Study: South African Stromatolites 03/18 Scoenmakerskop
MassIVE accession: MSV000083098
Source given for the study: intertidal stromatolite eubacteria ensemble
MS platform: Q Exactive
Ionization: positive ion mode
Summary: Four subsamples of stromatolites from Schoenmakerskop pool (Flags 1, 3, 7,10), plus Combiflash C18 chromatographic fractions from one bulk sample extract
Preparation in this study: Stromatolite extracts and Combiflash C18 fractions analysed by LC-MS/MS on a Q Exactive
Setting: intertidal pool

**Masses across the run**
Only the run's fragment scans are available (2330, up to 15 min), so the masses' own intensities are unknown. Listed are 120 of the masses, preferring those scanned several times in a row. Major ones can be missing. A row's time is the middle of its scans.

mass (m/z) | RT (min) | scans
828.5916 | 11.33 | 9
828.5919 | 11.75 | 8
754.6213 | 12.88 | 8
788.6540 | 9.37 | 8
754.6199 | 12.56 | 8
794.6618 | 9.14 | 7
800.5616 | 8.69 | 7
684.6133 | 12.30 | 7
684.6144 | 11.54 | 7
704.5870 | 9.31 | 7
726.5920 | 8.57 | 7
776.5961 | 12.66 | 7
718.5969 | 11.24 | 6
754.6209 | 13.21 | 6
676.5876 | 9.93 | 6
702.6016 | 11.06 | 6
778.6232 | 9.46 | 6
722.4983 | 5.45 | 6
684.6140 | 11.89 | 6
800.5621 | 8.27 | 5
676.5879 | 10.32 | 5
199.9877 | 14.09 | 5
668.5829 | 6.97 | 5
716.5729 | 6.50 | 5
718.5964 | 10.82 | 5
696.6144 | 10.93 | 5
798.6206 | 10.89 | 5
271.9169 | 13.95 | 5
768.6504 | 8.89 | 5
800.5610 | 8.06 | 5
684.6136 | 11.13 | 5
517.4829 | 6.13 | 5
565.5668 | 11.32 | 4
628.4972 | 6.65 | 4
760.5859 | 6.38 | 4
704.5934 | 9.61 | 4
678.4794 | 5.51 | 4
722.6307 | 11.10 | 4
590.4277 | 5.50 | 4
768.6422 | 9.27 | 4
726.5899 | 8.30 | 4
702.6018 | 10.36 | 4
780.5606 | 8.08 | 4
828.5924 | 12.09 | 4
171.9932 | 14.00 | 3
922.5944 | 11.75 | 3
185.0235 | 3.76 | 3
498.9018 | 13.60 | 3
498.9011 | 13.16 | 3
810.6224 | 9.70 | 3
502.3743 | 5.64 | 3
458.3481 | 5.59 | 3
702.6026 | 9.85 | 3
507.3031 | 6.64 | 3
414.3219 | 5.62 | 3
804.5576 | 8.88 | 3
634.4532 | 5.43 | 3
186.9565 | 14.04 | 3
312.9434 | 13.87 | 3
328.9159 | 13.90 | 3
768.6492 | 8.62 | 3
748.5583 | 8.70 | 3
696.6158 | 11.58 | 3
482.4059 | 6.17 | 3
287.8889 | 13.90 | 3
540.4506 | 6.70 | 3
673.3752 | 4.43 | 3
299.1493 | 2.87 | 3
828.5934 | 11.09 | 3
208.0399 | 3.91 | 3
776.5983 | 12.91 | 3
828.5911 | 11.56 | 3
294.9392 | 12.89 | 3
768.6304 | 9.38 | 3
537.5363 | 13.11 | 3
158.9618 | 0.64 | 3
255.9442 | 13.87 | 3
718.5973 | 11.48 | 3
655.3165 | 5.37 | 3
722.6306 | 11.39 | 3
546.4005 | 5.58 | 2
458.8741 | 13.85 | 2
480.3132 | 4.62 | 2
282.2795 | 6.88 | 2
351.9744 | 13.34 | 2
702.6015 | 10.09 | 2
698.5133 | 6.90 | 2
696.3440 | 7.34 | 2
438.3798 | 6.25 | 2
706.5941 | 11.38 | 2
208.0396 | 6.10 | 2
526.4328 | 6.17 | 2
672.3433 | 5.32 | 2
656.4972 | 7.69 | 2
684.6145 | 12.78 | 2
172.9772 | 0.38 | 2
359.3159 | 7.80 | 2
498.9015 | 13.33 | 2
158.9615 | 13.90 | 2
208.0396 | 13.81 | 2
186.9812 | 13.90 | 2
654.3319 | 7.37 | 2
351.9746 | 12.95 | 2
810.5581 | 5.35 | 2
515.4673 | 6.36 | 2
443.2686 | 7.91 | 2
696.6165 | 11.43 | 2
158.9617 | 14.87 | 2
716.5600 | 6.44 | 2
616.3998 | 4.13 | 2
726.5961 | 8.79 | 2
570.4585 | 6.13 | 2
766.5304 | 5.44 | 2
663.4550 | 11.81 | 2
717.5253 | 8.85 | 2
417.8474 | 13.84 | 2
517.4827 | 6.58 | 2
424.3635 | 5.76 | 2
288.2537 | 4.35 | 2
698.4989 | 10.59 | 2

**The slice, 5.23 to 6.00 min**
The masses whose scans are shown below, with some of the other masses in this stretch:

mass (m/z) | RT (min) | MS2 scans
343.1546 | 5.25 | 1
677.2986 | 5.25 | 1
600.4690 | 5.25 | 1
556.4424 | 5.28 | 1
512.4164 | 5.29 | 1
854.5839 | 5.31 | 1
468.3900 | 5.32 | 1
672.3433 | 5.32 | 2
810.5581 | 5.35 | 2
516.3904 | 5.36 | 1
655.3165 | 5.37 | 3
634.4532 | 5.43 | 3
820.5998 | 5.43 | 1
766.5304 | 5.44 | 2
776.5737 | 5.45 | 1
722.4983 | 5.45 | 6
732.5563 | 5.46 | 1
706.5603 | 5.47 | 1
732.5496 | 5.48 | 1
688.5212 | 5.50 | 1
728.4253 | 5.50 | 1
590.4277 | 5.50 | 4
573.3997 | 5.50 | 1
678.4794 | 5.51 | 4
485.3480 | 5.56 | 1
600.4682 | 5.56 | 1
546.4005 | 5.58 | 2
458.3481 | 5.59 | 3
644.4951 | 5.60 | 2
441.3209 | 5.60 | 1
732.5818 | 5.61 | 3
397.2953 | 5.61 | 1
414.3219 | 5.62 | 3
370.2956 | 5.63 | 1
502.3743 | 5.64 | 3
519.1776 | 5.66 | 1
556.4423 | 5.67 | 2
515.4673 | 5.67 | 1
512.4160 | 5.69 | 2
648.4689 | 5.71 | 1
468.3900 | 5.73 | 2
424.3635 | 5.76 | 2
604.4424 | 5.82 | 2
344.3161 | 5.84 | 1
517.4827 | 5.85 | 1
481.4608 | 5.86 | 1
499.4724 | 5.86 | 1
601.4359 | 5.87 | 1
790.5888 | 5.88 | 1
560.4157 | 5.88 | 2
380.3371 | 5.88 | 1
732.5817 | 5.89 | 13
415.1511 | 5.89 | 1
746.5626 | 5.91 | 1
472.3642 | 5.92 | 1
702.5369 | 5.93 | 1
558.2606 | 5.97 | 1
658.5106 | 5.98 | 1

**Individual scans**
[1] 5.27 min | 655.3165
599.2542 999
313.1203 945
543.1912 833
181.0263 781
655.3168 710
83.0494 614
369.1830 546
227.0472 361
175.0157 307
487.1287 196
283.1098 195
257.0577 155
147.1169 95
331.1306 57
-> Precursor loses C4H8 to 599.2542. Fragments: 599.2542 C29H45O9P2+, 543.1912 C25H37O9P2+, 313.1203 C15H22O5P+. Best ion formula, uncertain: C33H53O9P2+. Estimated probability 0.66.
Candidates for C33H52O9P2 [M+H]+, with the chance of each: CC(C)(C)c1ccc(OP(=O)(O)OCC2(CO)COP(=O)(Oc3ccc(C(C)(C)C)cc3C(C)(C)C)OC2)c(C(C)(C)C)c1 (in silico), p=13%; something else, p=87%

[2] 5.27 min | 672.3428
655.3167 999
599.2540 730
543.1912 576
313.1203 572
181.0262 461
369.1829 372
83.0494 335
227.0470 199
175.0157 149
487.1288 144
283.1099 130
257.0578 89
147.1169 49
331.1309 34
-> Precursor loses NH3 to 655.3167. Assigned ions: 655.3167 C33H53O9P2+, 599.2540 C29H45O9P2+. Likely formula C33H52O9P2 ([M+NH4]+, ion C33H56NO9P2+). Estimated probability 0.74.
Candidates for C33H52O9P2 [M+NH4]+, with the chance of each: CC(C)(C)c1ccc(OP(=O)(O)OCC2(CO)COP(=O)(Oc3ccc(C(C)(C)C)cc3C(C)(C)C)OC2)c(C(C)(C)C)c1 (in silico), p=13%; something else, p=87%

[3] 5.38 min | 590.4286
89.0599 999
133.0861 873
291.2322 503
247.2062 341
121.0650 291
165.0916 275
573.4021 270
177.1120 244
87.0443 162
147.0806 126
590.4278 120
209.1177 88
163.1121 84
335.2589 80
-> Precursor loses NH3 to 573.4021. Fragments: 291.2322 C19H31O2+, 247.2062 C17H27O+. [M+NH4]+ of C31H56O9; a weak lead is CCCCCCCCCc1ccc(OCCOCCOCCOCCOCCOCCOCCOCCO)cc1 or something close to it. Estimated probability 0.52. Class: Phenol ethers.
Candidates for C31H56O9 [M+NH4]+, with the chance of each: CCCCCCCCCc1ccc(OCCOCCOCCOCCOCCOCCOCCOCCO)cc1, p=30%; CCCCCCC(C)(C)c1ccc(OCCOCCOCCOCCOCCOCCOCCOCCO)cc1, p=20%; something else, p=50%

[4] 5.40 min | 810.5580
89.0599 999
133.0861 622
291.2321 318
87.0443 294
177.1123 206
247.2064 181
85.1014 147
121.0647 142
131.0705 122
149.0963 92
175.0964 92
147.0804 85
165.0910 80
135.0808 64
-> Assigned ions: 291.2321 C19H31O2+, 133.0861 C6H13O3+, 89.0599 C4H9O2+, 87.0443 C4H7O2+. [M+NH4]+ of C41H76O14; a weak lead is CCCCCCCCCc1ccc(OCCOCCOCCOCCOCCOCCOCCOCCOCCOCCOCCOCCOCCO)cc1 or something close to it. Estimated probability 0.52.
Candidates for C41H76O14 [M+NH4]+, with the chance of each: CCCCCCCCCc1ccc(OCCOCCOCCOCCOCCOCCOCCOCCOCCOCCOCCOCCOCCO)cc1, p=23%; CCCCCCC(C)(C)c1ccc(OCCOCCOCCOCCOCCOCCOCCOCCOCCOCCOCCOCCOCCO)cc1, p=5%; CCC(C)CCC(CC)c1ccc(OCCOCCOCCOCCOCCOCCOCCOCCOCCOCCOCCOCCOCCO)cc1, p=5%; CCCCCC(C)(CC)c1ccc(OCCOCCOCCOCCOCCOCCOCCOCCOCCOCCOCCOCCOCCO)cc1, p=3%; something else, p=64%

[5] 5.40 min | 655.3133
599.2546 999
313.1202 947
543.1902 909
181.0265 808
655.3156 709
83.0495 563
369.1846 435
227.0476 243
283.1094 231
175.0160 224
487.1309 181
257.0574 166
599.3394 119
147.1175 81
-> Appears at about the same time as scan 2, and the two masses fit one molecule, C33H52O9P2, as [M+NH4]+ there and [M+H]+ here. Without that clue: Small ions: 147.1175 C11H15+, 83.0495 C5H7O+.

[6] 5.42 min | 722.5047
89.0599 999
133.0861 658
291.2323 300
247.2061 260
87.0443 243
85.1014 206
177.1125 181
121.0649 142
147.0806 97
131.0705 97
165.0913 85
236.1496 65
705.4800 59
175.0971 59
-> Peaks explained: 291.2323 C19H31O2+, 247.2061 C17H27O+, 133.0861 C6H13O3+, 89.0599 C4H9O2+, 87.0443 C4H7O2+, 85.1014 C6H13+. [M+NH4]+ of C37H68O12; a weak lead is CCCCCCCCCc1ccc(OCCOCCOCCOCCOCCOCCOCCOCCOCCOCCOCCO)cc1 or something close to it. Estimated probability 0.52. Class: Phenol ethers.
Candidates for C37H68O12 [M+NH4]+, with the chance of each: CCCCCCCCCc1ccc(OCCOCCOCCOCCOCCOCCOCCOCCOCCOCCOCCO)cc1, p=37%; CCCCCCC(C)(C)c1ccc(OCCOCCOCCOCCOCCOCCOCCOCCOCCOCCOCCO)cc1, p=11%; CCC(C)CCC(CC)c1ccc(OCCOCCOCCOCCOCCOCCOCCOCCOCCOCCOCCO)cc1, p=6%; something else, p=46%

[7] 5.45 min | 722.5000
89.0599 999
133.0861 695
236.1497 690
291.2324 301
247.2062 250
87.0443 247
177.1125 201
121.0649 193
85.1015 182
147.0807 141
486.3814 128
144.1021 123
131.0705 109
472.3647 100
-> Fragment formulas: 291.2324 C19H31O2+, 247.2062 C17H27O+, 236.1497 C10H22NO5+. Lipid: DGTS 34:9 (C44H67NO7, [M+H]+).

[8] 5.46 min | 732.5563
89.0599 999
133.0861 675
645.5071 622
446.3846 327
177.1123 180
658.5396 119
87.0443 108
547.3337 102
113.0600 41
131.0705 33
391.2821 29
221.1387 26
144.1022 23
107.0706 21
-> Small ions: 133.0861 C6H13O3+, 89.0599 C4H9O2+, 87.0443 C4H7O2+. Commonly read as 133.0861 (polyethylene glycol unit), 89.0599 (polyethylene glycol unit), though other structures fit.

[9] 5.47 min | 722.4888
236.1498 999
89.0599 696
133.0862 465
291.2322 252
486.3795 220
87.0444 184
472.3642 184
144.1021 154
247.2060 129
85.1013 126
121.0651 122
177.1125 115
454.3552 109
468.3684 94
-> Small ions: 144.1021 C7H14NO2+, 133.0862 C6H13O3+, 89.0599 C4H9O2+, 87.0444 C4H7O2+, 85.1013 C6H13+. Commonly read as 133.0862 (polyethylene glycol unit), 89.0599 (polyethylene glycol unit), though other structures fit.

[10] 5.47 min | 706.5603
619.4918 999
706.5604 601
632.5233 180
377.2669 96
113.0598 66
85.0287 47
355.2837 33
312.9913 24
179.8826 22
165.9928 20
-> Best ion formula, uncertain: C40H77NNaO7+.

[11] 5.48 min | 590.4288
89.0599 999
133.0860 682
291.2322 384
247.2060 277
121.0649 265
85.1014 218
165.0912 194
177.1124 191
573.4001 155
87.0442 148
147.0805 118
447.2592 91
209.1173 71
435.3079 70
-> Fragment formulas: 291.2322 C19H31O2+, 247.2060 C17H27O+, 121.0649 C8H9O+. [M+NH4]+ of C31H56O9; a weak lead is CCCCCCCCCc1ccc(OCCOCCOCCOCCOCCOCCOCCOCCO)cc1 or something close to it. Estimated probability 0.52. Class: Phenol ethers.
Candidates for C31H56O9 [M+NH4]+, with the chance of each: CCCCCCCCCc1ccc(OCCOCCOCCOCCOCCOCCOCCOCCO)cc1, p=30%; CCCCCCC(C)(C)c1ccc(OCCOCCOCCOCCOCCOCCOCCOCCO)cc1, p=20%; something else, p=50%

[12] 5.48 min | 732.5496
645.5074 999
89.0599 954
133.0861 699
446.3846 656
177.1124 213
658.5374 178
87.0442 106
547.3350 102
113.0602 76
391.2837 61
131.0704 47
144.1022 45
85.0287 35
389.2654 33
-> Likely formula C36H74O13 ([M+NH4]+, ion C36H78NO13+). Estimated probability 0.84. Class: Organooxygen compounds.
Candidates for C36H74O13 [M+NH4]+, with the chance of each: CCCCCCCCCCCCOCCOCCOCCOCCOCCOCCOCCOCCOCCOCCOCCOCCO, p=48%; something else, p=52%

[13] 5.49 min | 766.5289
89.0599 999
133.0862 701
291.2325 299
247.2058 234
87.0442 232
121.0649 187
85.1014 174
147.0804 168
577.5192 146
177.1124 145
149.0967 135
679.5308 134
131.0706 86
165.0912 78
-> Assigned ions: 291.2325 C19H31O2+, 247.2058 C17H27O+, 133.0862 C6H13O3+, 121.0649 C8H9O+, 89.0599 C4H9O2+, 87.0442 C4H7O2+. [M+NH4]+ of C39H72O13; a weak lead is CCCCCCCCCc1ccc(OCCOCCOCCOCCOCCOCCOCCOCCOCCOCCOCCOCCO)cc1 or something close to it. Estimated probability 0.52.
Candidates for C39H72O13 [M+NH4]+, with the chance of each: CCCCCCCCCc1ccc(OCCOCCOCCOCCOCCOCCOCCOCCOCCOCCOCCOCCO)cc1, p=33%; CCCCCCC(C)(C)c1ccc(OCCOCCOCCOCCOCCOCCOCCOCCOCCOCCOCCOCCO)cc1, p=4%; something else, p=63%

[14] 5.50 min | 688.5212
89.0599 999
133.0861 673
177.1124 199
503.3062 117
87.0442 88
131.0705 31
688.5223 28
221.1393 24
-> Fragments: 177.1124 C8H17O4+, 133.0861 C6H13O3+, 89.0599 C4H9O2+. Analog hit: Polidocanol | CCCCCCCCCCCCOCCOCCOCCOCCOCCOCCOCCOCCOCCO | [M+NH4]+ | delta +88.0524 | +C4H8O2. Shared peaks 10, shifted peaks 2. Ion C34H74NO12+, neutral C34H70O12. The link is tentative.

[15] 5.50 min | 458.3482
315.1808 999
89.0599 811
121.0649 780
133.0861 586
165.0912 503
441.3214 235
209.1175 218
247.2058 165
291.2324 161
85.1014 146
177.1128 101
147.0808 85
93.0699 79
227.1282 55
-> Precursor loses NH3 to 441.3214. Peaks explained: 441.3214 C25H45O6+, 315.1808 C16H27O6+, 247.2058 C17H27O+, 209.1175 C12H17O3+, 165.0912 C10H13O2+, 121.0649 C8H9O+. Likely formula C25H44O6 ([M+NH4]+, ion C25H48NO6+). Estimated probability 1.00. Class: Benzene and substituted derivatives.
Candidates for C25H44O6 [M+NH4]+, with the chance of each: CCCCCCC(C)(C)c1ccc(OCCOCCOCCOCCOCCO)cc1, p=28%; CCCCCCCCCc1ccc(OCCOCCOCCOCCOCCO)cc1, p=14%; something else, p=58%

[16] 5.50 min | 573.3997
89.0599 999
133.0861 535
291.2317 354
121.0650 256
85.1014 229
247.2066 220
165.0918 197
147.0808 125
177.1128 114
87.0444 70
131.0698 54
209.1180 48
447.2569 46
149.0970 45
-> Appears at about the same time as scan 3, and together they fit one molecule, C31H56O9, as [M+NH4]+ there and [M+H]+ here. That would make the ion C31H57O9+.

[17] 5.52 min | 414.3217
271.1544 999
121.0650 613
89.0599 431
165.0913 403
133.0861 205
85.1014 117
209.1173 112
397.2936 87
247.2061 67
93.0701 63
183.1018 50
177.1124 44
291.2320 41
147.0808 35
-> Assigned ions: 271.1544 C14H23O5+, 121.0650 C8H9O+. Likely formula C23H40O5 ([M+NH4]+, ion C23H44NO5+). Estimated probability 1.00.

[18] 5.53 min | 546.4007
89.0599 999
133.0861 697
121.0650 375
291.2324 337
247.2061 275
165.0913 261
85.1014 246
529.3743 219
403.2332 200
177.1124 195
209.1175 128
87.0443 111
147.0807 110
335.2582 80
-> Precursor loses NH3 to 529.3743. Fragments: 291.2324 C19H31O2+, 247.2061 C17H27O+, 165.0913 C10H13O2+, 121.0650 C8H9O+. [M+NH4]+ of C29H52O8; a weak lead is CCCCCCCCCc1ccc(OCCOCCOCCOCCOCCOCCOCCO)cc1 or something close to it. Estimated probability 0.52. Class: Benzene and substituted derivatives.
Candidates for C29H52O8 [M+NH4]+, with the chance of each: CCCCCCCCCc1ccc(OCCOCCOCCOCCOCCOCCOCCO)cc1, p=22%; CCCCCCC(C)(C)c1ccc(OCCOCCOCCOCCOCCOCCOCCO)cc1, p=18%; something else, p=60%

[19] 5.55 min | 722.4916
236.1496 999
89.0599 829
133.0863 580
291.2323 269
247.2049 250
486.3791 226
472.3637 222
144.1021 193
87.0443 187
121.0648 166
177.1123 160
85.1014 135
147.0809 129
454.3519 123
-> Small ions: 144.1021 C7H14NO2+, 133.0863 C6H13O3+, 121.0648 C8H9O+, 89.0599 C4H9O2+, 87.0443 C4H7O2+. Commonly read as 133.0863 (polyethylene glycol unit), 89.0599 (polyethylene glycol unit), though other structures fit.

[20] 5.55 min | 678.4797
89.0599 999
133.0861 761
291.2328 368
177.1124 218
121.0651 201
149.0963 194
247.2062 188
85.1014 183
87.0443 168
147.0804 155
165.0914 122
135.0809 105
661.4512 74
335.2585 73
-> Assigned ions: 291.2328 C19H31O2+, 133.0861 C6H13O3+, 89.0599 C4H9O2+. [M+NH4]+ of C35H64O11; a weak lead is CCCCCCCCCc1ccc(OCCOCCOCCOCCOCCOCCOCCOCCOCCOCCO)cc1 or something close to it. Estimated probability 0.52. Class: Phenol ethers.
Candidates for C35H64O11 [M+NH4]+, with the chance of each: CCCCCCCCCc1ccc(OCCOCCOCCOCCOCCOCCOCCOCCOCCOCCO)cc1, p=18%; CCCCCCC(C)(C)c1ccc(OCCOCCOCCOCCOCCOCCOCCOCCOCCOCCO)cc1, p=14%; CC(C)CC(C)CC(C)c1ccc(OCCOCCOCCOCCOCCOCCOCCOCCOCCOCCO)cc1, p=6%; something else, p=62%

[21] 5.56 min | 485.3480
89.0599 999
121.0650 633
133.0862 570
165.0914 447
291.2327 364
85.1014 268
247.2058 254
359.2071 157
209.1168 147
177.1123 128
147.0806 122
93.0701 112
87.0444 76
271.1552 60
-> Assigned product ions: 291.2327 C19H31O2+, 165.0914 C10H13O2+, 121.0650 C8H9O+. [M+H]+ of C27H48O7; a weak lead is CCCCCCCCCc1ccc(OCCOCCOCCOCCOCCOCCO)cc1 or something close to it. Estimated probability 0.51. Class: Benzene and substituted derivatives.
Candidates for C27H48O7 [M+H]+, with the chance of each: CCCCCCCCCc1ccc(OCCOCCOCCOCCOCCOCCO)cc1, p=12%; CCCCCCC(C)(C)c1ccc(OCCOCCOCCOCCOCCOCCO)cc1, p=12%; something else, p=76%

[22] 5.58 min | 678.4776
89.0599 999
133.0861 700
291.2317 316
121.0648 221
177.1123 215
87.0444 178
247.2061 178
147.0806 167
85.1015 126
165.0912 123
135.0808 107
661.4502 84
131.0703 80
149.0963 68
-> Fragments: 291.2317 C19H31O2+, 133.0861 C6H13O3+, 89.0599 C4H9O2+. [M+NH4]+ of C35H64O11; a weak lead is CCCCCCCCCc1ccc(OCCOCCOCCOCCOCCOCCOCCOCCOCCOCCO)cc1 or something close to it. Estimated probability 0.52. Class: Phenol ethers.
Candidates for C35H64O11 [M+NH4]+, with the chance of each: CCCCCCCCCc1ccc(OCCOCCOCCOCCOCCOCCOCCOCCOCCOCCO)cc1, p=18%; CCCCCCC(C)(C)c1ccc(OCCOCCOCCOCCOCCOCCOCCOCCOCCOCCO)cc1, p=14%; CC(C)CC(C)CC(C)c1ccc(OCCOCCOCCOCCOCCOCCOCCOCCOCCOCCO)cc1, p=6%; something else, p=62%

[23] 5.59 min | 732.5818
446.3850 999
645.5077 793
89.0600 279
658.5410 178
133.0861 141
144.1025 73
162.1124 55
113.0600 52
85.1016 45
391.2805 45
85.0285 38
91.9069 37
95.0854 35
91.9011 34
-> Small ions: 162.1124 C7H16NO3+, 144.1025 C7H14NO2+, 133.0861 C6H13O3+, 113.0600 C6H9O2+, 89.0600 C4H9O2+. Commonly read as 89.0600 (polyethylene glycol unit), though other structures fit.

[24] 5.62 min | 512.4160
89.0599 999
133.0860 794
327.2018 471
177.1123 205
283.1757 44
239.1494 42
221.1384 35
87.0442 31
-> Fragment formulas: 327.2018 C14H31O8+, 177.1123 C8H17O4+, 133.0860 C6H13O3+, 89.0599 C4H9O2+. Likely formula C26H54O8 ([M+NH4]+, ion C26H58NO8+). Estimated probability 0.96. Class: Organooxygen compounds.

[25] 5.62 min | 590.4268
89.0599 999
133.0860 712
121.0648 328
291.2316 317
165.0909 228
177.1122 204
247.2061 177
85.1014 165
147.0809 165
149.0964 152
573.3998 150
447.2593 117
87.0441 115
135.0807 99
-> Precursor loses NH3 to 573.3998. Fragment formulas: 291.2316 C19H31O2+, 165.0909 C10H13O2+, 121.0648 C8H9O+. [M+NH4]+ of C31H56O9; a weak lead is CCCCCCCCCc1ccc(OCCOCCOCCOCCOCCOCCOCCOCCO)cc1 or something close to it. Estimated probability 0.52. Class: Phenol ethers.
Candidates for C31H56O9 [M+NH4]+, with the chance of each: CCCCCCCCCc1ccc(OCCOCCOCCOCCOCCOCCOCCOCCO)cc1, p=30%; CCCCCCC(C)(C)c1ccc(OCCOCCOCCOCCOCCOCCOCCOCCO)cc1, p=20%; something else, p=50%

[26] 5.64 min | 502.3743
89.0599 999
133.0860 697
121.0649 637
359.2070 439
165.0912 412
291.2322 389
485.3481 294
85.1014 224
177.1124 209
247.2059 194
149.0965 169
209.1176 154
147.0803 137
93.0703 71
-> Elutes with scan 21, and the two masses fit one molecule, C27H48O7, as [M+H]+ there and [M+NH4]+ here. That would make the ion C27H52NO7+.
Candidates for C27H48O7 [M+NH4]+, with the chance of each: CCCCCCC(C)(C)c1ccc(OCCOCCOCCOCCOCCOCCO)cc1, p=21%; CCCCCCCCCc1ccc(OCCOCCOCCOCCOCCOCCO)cc1, p=14%; something else, p=65%

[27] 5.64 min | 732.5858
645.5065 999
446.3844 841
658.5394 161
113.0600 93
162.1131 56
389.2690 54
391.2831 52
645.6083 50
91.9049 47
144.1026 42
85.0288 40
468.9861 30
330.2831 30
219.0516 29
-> Small ions: 162.1131 C7H16NO3+, 113.0600 C6H9O2+.

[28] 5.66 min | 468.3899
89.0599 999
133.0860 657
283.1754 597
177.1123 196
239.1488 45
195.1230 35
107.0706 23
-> Fragments: 283.1754 C12H27O7+, 239.1488 C10H23O6+. Likely formula C24H50O7 ([M+NH4]+, ion C24H54NO7+). Estimated probability 0.84. Class: Organooxygen compounds.
Candidates for C24H50O7 [M+NH4]+, with the chance of each: Hexaethylene glycol monododecyl ether, CCCCCCCCCCCCOCCOCCOCCOCCOCCOCCO, p=38%; CCCCCCCCCCC(C)OCCOCCOCCOCCOCCOCCO (in silico), p=5%; something else, p=57%

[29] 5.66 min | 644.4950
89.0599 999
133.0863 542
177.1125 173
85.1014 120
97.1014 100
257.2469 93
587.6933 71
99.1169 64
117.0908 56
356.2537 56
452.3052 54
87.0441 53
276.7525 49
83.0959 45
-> Assigned ions: 133.0863 C6H13O3+, 89.0599 C4H9O2+. [M+NH4]+ of C32H66O11; a weak lead is CCCCCCCCCCCCOCCOCCOCCOCCOCCOCCOCCOCCOCCOCCO or something close to it. Estimated probability 0.65. Class: Organooxygen compounds.

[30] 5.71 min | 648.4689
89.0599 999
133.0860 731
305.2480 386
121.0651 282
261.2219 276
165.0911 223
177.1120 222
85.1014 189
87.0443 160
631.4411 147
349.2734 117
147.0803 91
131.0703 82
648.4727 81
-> Fragments: 305.2480 C20H33O2+, 261.2219 C18H29O+, 165.0911 C10H13O2+, 121.0651 C8H9O+, 87.0443 C4H7O2+, 85.1014 C6H13+. Level 3: related to the [M+NH4]+ ion of Nonoxynol-9, CCCCCCCCCc1ccc(OCCOCCOCCOCCOCCOCCOCCOCCOCCO)cc1, with +CH2 (+14.0157 Da). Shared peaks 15, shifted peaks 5. So [M+NH4]+ of C34H62O10. Most simply one more CH2 (methylated form or homolog), position undetermined. The formula is firmer than the structure.

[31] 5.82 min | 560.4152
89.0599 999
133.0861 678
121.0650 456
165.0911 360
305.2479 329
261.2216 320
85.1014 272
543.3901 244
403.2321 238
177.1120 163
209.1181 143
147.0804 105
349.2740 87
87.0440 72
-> Fragment formulas: 165.0911 C10H13O2+, 121.0650 C8H9O+. Likely formula C30H54O8 ([M+NH4]+, ion C30H58NO8+). Estimated probability 0.99.

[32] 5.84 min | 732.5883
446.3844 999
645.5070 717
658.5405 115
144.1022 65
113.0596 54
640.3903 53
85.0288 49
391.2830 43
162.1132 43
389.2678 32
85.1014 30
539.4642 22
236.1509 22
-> Small ions: 144.1022 C7H14NO2+, 113.0596 C6H9O2+.

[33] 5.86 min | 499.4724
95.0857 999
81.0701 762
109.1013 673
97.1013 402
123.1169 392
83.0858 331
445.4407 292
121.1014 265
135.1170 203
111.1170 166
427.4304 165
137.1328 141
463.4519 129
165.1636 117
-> Assigned product ions: 109.1013 C8H13+, 95.0857 C7H11+, 81.0701 C6H9+. The ion is C31H63O4+. Estimated probability 1.00.

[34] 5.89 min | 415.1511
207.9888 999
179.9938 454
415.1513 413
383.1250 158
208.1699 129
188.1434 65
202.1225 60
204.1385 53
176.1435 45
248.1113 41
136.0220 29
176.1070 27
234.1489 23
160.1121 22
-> Peaks explained: 383.1250 C21H23N2OS2+, 207.9888 C9H6NOS2+, 179.9938 C8H6NS2+. Likely formula C22H26N2O2S2 ([M+H]+, ion C22H27N2O2S2+). Estimated probability 0.98. Class: Benzothiazoles.
Candidates for C22H26N2O2S2 [M+H]+, with the chance of each: CCc1cccc(C)c1N(C(=O)CSc1nc2ccccc2s1)C(C)COC, p=44%; something else, p=56%

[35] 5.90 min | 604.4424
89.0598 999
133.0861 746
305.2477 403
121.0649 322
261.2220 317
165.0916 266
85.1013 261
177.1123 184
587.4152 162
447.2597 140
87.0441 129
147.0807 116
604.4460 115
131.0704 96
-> Peaks explained: 305.2477 C20H33O2+, 121.0649 C8H9O+. Level 3: related to the [M+NH4]+ ion of Nonoxynol-9, CCCCCCCCCc1ccc(OCCOCCOCCOCCOCCOCCOCCOCCOCCO)cc1, with -CH2O (-30.0106 Da). (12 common, 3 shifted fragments) That gives C32H58O9 ([M+NH4]+). Treat the relationship as a lead only.

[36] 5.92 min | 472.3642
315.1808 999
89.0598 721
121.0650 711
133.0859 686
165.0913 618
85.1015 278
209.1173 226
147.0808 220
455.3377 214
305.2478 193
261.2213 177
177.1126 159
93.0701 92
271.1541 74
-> Fragments: 315.1808 C16H27O6+, 209.1173 C12H17O3+, 165.0913 C10H13O2+, 147.0808 C10H11O+, 121.0650 C8H9O+, 85.1015 C6H13+. The ion is C26H50NO6+. Estimated probability 1.00. Class: Benzene and substituted derivatives.

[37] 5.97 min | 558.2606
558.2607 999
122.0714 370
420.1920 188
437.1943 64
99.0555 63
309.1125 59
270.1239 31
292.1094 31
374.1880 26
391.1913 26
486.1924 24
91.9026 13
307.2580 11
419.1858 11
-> Small ions: 122.0714 C6H8N3+, 99.0555 C4H7N2O+. Ranked ion formulas (unconfirmed): C32H36N3O6+, score 0.18.

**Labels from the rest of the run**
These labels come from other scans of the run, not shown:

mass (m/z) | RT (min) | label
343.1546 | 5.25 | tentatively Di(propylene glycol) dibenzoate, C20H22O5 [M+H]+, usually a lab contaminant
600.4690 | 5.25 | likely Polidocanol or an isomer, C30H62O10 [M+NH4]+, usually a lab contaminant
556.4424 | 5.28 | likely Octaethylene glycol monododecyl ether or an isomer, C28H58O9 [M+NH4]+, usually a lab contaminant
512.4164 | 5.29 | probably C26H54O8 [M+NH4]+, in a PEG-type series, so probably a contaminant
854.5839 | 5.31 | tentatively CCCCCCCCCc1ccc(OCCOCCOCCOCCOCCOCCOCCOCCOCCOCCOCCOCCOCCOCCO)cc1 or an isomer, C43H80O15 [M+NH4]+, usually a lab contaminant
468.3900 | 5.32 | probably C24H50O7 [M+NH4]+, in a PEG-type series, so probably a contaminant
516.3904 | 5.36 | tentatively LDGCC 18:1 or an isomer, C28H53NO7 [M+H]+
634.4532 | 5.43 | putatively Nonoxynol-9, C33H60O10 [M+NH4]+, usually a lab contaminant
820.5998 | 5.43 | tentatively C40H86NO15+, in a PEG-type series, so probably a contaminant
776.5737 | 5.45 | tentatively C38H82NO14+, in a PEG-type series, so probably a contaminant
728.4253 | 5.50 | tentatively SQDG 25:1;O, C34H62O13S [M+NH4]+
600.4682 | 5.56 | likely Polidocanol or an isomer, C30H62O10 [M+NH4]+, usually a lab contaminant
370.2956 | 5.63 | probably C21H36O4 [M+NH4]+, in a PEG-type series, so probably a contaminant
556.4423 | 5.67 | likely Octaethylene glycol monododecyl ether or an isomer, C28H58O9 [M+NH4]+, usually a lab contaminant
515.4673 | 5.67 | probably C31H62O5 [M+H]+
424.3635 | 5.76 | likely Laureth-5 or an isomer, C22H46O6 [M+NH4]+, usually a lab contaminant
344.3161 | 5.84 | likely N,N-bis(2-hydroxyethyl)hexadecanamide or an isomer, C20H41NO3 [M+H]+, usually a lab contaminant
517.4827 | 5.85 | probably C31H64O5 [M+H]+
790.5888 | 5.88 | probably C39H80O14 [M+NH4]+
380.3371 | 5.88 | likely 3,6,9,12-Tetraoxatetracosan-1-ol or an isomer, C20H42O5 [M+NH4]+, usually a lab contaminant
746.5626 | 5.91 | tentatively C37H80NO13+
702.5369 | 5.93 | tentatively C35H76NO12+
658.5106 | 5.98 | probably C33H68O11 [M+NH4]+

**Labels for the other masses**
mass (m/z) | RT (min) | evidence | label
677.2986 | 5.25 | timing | probably [M+Na]+ of the molecule that gives 672.3433 (C33H52O9P2)
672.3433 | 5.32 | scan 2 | probably C33H52O9P2 [M+NH4]+
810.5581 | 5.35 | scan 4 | tentatively CCCCCCCCCc1ccc(OCCOCCOCCOCCOCCOCCOCCOCCOCCOCCOCCOCCOCCO)cc1 or an isomer, C41H76O14 [M+NH4]+, usually a lab contaminant
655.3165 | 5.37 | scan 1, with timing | probably [M+H]+ of the molecule that gives 672.3433 (C33H52O9P2)
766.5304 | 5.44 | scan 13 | tentatively CCCCCCCCCc1ccc(OCCOCCOCCOCCOCCOCCOCCOCCOCCOCCOCCOCCO)cc1 or an isomer, C39H72O13 [M+NH4]+, usually a lab contaminant
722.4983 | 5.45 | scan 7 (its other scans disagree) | DGTS 34:9, C44H67NO7 [M+H]+
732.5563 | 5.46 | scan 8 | unlabelled
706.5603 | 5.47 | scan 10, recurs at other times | tentatively C40H77NNaO7+ (perhaps background, or a peak's tail)
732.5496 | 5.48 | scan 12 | probably C36H74O13 [M+NH4]+, in a PEG-type series, so probably a contaminant
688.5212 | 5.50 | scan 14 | probably C34H70O12 [M+NH4]+, in a PEG-type series, so probably a contaminant
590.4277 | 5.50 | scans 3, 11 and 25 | tentatively CCCCCCCCCc1ccc(OCCOCCOCCOCCOCCOCCOCCOCCO)cc1 or an isomer, C31H56O9 [M+NH4]+, usually a lab contaminant
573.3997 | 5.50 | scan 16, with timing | probably [M+H]+ of the molecule that gives 590.4277 (tentatively CCCCCCCCCc1ccc(OCCOCCOCCOCCOCCOCCOCCOCCO)cc1 or an isomer), usually a lab contaminant
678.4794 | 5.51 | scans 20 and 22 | tentatively CCCCCCCCCc1ccc(OCCOCCOCCOCCOCCOCCOCCOCCOCCOCCO)cc1 or an isomer, C35H64O11 [M+NH4]+, usually a lab contaminant
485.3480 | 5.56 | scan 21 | tentatively CCCCCCCCCc1ccc(OCCOCCOCCOCCOCCOCCO)cc1 or an isomer, C27H48O7 [M+H]+, usually a lab contaminant
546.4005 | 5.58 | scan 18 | tentatively CCCCCCCCCc1ccc(OCCOCCOCCOCCOCCOCCOCCO)cc1 or an isomer, C29H52O8 [M+NH4]+, usually a lab contaminant
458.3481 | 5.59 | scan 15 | probably C25H44O6 [M+NH4]+, in a PEG-type series, so probably a contaminant
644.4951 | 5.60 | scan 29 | tentatively CCCCCCCCCCCCOCCOCCOCCOCCOCCOCCOCCOCCOCCOCCO or an isomer, C32H66O11 [M+NH4]+, usually a lab contaminant
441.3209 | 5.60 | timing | probably [M+H]+ of the molecule that gives 458.3481 (C25H44O6), in a PEG-type series, so probably a contaminant
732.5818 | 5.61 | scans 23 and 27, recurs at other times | unlabelled (perhaps background, or a peak's tail)
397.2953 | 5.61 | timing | probably [M+H]+ of the molecule that gives 414.3219 (C23H40O5), in a PEG-type series, so probably a contaminant
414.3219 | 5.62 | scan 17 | probably C23H40O5 [M+NH4]+, in a PEG-type series, so probably a contaminant
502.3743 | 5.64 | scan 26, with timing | probably [M+NH4]+ of the molecule that gives 485.3480 (tentatively CCCCCCCCCc1ccc(OCCOCCOCCOCCOCCOCCO)cc1 or an isomer), usually a lab contaminant
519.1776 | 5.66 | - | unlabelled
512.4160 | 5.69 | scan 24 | probably C26H54O8 [M+NH4]+, in a PEG-type series, so probably a contaminant
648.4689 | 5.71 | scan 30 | probably C34H62O10 [M+NH4]+
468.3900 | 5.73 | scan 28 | probably C24H50O7 [M+NH4]+, in a PEG-type series, so probably a contaminant
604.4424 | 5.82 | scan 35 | probably C32H58O9 [M+NH4]+
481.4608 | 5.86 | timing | probably [M+H-2H2O]+ of the molecule that gives 517.4827 (C31H64O5)
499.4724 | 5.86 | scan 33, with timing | probably [M+H-H2O]+ of the molecule that gives 517.4827 (C31H64O5)
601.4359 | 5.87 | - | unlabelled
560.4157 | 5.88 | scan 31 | probably C30H54O8 [M+NH4]+
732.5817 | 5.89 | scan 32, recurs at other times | unlabelled (perhaps background, or a peak's tail)
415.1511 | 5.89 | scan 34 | probably C22H26N2O2S2 [M+H]+
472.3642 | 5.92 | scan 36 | C26H50NO6+
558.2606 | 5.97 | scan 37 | unlabelled

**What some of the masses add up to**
- At 5.32 min, 3 masses probably come from one molecule, C33H52O9P2: 672.3433 [M+NH4]+, 655.3165 [M+H]+ and 677.2986 [M+Na]+.
- At 5.50 min, 2 masses probably come from one molecule, tentatively CCCCCCCCCc1ccc(OCCOCCOCCOCCOCCOCCOCCOCCO)cc1 or an isomer (C31H56O9), usually a lab contaminant: 590.4277 [M+NH4]+ and 573.3997 [M+H]+.
- At 5.56 min, 2 masses probably come from one molecule, tentatively CCCCCCCCCc1ccc(OCCOCCOCCOCCOCCOCCO)cc1 or an isomer (C27H48O7), usually a lab contaminant: 485.3480 [M+H]+ and 502.3743 [M+NH4]+.
- At 5.59 min, 2 masses probably come from one molecule, C25H44O6, in a PEG-type series, so probably a contaminant: 458.3481 [M+NH4]+ and 441.3209 [M+H]+.
- At 5.62 min, 2 masses probably come from one molecule, C23H40O5, in a PEG-type series, so probably a contaminant: 414.3219 [M+NH4]+ and 397.2953 [M+H]+.
- At 5.85 min, 3 masses probably come from one molecule, C31H64O5: 517.4827 [M+H]+, 499.4724 [M+H-H2O]+ and 481.4608 [M+H-2H2O]+.